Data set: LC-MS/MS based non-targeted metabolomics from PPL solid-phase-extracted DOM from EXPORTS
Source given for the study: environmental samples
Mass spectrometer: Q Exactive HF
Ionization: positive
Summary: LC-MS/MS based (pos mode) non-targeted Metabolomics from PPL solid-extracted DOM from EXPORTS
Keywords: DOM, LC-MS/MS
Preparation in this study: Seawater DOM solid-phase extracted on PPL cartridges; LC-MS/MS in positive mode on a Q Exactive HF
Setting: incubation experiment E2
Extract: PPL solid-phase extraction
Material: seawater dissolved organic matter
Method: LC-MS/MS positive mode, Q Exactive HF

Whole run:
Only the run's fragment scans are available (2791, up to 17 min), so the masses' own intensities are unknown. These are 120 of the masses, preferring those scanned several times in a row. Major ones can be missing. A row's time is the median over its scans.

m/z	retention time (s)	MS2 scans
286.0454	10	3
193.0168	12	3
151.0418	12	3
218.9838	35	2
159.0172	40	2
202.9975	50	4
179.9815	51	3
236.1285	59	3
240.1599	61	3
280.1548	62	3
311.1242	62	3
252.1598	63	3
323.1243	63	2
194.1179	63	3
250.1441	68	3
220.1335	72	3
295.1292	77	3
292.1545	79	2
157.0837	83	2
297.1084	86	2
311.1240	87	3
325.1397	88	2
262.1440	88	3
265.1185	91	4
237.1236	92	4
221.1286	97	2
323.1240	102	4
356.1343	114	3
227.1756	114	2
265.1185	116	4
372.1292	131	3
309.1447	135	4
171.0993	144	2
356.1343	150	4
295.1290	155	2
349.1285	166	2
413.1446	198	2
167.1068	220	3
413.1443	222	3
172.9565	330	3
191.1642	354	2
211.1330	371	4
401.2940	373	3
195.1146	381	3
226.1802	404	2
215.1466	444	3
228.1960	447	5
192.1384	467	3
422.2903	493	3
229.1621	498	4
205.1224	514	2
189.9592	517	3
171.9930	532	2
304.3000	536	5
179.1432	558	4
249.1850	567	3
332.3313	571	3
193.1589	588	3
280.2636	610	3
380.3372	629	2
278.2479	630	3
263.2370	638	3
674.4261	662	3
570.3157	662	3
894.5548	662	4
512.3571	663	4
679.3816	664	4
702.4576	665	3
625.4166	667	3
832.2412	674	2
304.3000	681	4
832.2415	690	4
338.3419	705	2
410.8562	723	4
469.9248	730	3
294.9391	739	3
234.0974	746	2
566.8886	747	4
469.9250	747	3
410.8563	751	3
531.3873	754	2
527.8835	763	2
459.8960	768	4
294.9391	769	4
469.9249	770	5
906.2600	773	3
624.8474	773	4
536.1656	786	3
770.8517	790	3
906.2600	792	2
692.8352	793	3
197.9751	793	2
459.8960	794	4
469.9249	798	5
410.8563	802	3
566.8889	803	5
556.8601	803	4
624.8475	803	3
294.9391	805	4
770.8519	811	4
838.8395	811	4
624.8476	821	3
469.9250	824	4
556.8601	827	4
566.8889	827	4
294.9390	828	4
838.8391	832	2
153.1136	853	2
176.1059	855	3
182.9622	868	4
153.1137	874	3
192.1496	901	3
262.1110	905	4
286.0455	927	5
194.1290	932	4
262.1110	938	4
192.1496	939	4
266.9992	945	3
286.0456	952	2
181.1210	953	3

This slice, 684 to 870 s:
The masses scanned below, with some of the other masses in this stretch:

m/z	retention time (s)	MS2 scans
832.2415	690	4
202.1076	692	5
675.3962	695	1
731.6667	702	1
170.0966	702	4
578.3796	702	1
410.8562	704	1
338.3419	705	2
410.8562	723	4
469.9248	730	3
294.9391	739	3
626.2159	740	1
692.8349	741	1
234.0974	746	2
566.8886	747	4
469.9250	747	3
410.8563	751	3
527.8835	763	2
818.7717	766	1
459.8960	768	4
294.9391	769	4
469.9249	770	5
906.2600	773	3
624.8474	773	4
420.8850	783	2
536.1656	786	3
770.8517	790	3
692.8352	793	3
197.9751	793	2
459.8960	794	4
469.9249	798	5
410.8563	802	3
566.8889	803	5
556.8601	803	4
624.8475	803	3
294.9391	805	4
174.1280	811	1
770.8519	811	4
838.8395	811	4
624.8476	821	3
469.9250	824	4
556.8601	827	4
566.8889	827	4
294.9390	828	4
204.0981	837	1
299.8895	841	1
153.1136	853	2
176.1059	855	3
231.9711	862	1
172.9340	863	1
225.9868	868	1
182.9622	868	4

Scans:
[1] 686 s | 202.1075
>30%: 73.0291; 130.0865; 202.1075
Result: Composition C9H16NO4+; not identified further. (p = 0.99). Likely class: Carboxylic acids and derivatives.
Assigned peaks:
73.0291 = C3H5O2+ loss of C6H11NO2
130.0865 = C6H12NO2+ loss of C3H4O2
202.1075 = C9H16NO4+ (precursor)

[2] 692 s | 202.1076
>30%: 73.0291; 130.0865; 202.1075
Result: Composition C9H16NO4+; not identified further. (p = 0.99).
Assigned peaks:
73.0291 = C3H5O2+ loss of C6H11NO2
130.0865 = C6H12NO2+ loss of C3H4O2
202.1075 = C9H16NO4+ (precursor)

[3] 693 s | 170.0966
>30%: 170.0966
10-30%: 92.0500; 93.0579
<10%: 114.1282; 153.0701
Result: Composition C12H12N+; not identified further. (p = 1.00). Likely class: Benzene and substituted derivatives.
Assigned peaks:
92.0500 = C6H6N+ loss of C6H6
93.0579 = C6H7N+•
153.0701 = C12H9+ loss of NH3
170.0966 = C12H12N+ (precursor)

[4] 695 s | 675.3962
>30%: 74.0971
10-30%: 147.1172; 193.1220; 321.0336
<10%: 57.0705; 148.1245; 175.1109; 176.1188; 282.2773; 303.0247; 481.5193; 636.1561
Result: Low-mass fragments fit 147.1172 C11H15+, 74.0971 C4H12N+, 57.0705 C4H9+. No confident formula. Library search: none.

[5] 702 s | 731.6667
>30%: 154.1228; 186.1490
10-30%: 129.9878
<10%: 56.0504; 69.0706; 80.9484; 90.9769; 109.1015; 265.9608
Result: Low-mass fragments fit 154.1228 C9H16NO+, 109.1015 C8H13+. Tentative formulas, best first: C46H87N2O4+ 0.35. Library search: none.

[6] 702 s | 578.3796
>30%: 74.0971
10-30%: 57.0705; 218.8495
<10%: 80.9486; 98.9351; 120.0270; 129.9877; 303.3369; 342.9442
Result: Tentative formulas, best first: C27H58NNaO8P+ 0.52. If right, neutral C27H58NO8P, [M+Na]+. Under C27H58NNaO8P+: peaks explained: 74.0971 C4H12N+, 57.0705 C4H9+. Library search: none.

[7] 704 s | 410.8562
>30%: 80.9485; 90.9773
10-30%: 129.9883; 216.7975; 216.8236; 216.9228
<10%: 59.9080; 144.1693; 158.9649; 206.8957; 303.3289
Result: Likely inorganic or metal-containing ion. (p = 0.80)

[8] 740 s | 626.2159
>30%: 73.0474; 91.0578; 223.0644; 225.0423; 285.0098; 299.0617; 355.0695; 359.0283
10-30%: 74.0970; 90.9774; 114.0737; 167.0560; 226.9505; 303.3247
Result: Likely siloxane background ion. (p = 0.95)

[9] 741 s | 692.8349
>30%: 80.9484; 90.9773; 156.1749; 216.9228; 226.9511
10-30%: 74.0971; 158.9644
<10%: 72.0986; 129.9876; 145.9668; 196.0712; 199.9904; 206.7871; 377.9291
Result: Likely inorganic or metal-containing ion. (p = 0.80)

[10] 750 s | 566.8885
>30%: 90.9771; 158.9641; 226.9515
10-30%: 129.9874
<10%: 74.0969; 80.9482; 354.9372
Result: Likely salt cluster ion. (p = 0.80)

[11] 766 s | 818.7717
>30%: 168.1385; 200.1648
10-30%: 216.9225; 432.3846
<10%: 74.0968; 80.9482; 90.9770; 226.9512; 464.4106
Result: Low-mass fragments fit 168.1385 C10H18NO+, 74.0968 C4H12N+. No confident formula. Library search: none.

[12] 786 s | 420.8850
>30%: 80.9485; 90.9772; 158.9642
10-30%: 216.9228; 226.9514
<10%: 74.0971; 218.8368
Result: Likely inorganic or metal-containing ion. (p = 0.80)

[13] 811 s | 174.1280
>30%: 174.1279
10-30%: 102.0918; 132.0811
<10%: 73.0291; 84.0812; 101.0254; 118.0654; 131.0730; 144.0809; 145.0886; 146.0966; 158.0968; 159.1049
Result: [M+H]+ of C12H15N, probably 2,2,4-Trimethyl-1,2-dihydroquinoline, CC1=CC(C)(C)Nc2ccccc21. (p = 0.76).
Structure candidates for C12H15N [M+H]+, most likely first:
2,2,4-Trimethyl-1,2-dihydroquinoline, CC1=CC(C)(C)Nc2ccccc21: 0.76
something else: 0.24
Assigned peaks:
84.0812 = C5H10N+ loss of C7H6
118.0654 = C8H8N+ loss of C4H8
132.0811 = C9H10N+ loss of C3H6
144.0809 = C10H10N+ loss of C2H6
145.0886 = C10H11N+•
146.0966 = C10H12N+ loss of C2H4
158.0968 = C11H12N+ loss of CH4
159.1049 = C11H13N+•
174.1279 = C12H16N+ (precursor)

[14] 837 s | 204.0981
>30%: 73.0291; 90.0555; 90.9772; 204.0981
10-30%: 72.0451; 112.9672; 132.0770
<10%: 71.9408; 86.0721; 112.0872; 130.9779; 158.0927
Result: Ion formula probably C7H14N3O4+. (p = 0.82).
Assigned peaks:
72.0451 = C3H6NO+ loss of C4H8N2O3
73.0291 = C3H5O2+ loss of C4H9N3O2
86.0721 = C3H8N3+ loss of C4H6O4
90.0555 = C3H8NO2+ loss of C4H6N2O2
112.0872 = C5H10N3+ loss of C2H4O4
132.0770 = C4H10N3O2+ loss of C3H4O2
158.0927 = C6H12N3O2+ loss of CH2O2
204.0981 = C7H14N3O4+ (precursor)

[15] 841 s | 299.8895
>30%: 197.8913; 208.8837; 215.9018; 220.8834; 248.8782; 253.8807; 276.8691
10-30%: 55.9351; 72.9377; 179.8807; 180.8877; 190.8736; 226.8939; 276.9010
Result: Likely inorganic or metal-containing ion. (p = 0.80)

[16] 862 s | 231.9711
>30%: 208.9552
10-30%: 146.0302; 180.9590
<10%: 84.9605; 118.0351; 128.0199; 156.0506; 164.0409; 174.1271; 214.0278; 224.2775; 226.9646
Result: Likely inorganic or metal-containing ion. (p = 0.80)

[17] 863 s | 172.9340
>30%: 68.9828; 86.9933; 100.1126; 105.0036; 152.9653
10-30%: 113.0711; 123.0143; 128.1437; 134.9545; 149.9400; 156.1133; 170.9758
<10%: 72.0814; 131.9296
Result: No confident formula. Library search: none.

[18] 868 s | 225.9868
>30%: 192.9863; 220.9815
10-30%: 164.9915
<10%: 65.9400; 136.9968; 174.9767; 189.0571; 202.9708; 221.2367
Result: Likely inorganic or metal-containing ion. (p = 0.80)

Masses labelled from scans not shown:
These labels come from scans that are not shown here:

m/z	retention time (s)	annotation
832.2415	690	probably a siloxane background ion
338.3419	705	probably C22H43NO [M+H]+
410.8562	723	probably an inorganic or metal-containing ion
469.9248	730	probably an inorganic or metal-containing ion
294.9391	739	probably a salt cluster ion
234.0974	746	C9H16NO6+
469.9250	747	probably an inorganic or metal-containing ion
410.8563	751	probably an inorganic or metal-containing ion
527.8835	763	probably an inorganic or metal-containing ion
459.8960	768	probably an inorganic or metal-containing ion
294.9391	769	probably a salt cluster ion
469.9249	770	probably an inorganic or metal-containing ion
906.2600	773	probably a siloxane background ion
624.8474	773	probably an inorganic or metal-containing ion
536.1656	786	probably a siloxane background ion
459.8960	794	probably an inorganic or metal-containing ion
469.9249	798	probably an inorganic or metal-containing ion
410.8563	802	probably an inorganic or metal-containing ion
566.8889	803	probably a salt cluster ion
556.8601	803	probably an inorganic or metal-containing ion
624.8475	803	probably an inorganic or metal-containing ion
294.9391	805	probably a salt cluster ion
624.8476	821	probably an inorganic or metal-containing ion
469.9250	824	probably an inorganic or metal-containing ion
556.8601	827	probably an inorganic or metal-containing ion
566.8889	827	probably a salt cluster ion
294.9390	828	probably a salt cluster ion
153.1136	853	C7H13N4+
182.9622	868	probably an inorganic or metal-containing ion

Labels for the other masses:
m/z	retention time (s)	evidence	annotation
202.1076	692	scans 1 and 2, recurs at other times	C9H16NO4+ (perhaps background, or a peak's tail)
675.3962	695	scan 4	unknown
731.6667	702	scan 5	unknown
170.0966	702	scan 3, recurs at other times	C12H12N+ (perhaps background, or a peak's tail)
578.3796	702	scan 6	unknown
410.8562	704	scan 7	probably an inorganic or metal-containing ion
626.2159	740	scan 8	probably a siloxane background ion
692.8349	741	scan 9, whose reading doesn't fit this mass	unknown
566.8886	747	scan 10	probably a salt cluster ion
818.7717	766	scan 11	unknown
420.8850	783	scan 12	probably an inorganic or metal-containing ion
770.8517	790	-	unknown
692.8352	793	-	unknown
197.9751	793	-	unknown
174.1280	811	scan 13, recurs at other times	likely 2,2,4-Trimethyl-1,2-dihydroquinoline, C12H15N [M+H]+, usually a lab contaminant (perhaps background, or a peak's tail)
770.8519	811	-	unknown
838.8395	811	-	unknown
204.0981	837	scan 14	tentatively C7H14N3O4+
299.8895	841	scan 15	probably an inorganic or metal-containing ion
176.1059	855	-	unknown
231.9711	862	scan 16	probably an inorganic or metal-containing ion
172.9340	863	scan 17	unknown
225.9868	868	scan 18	probably an inorganic or metal-containing ion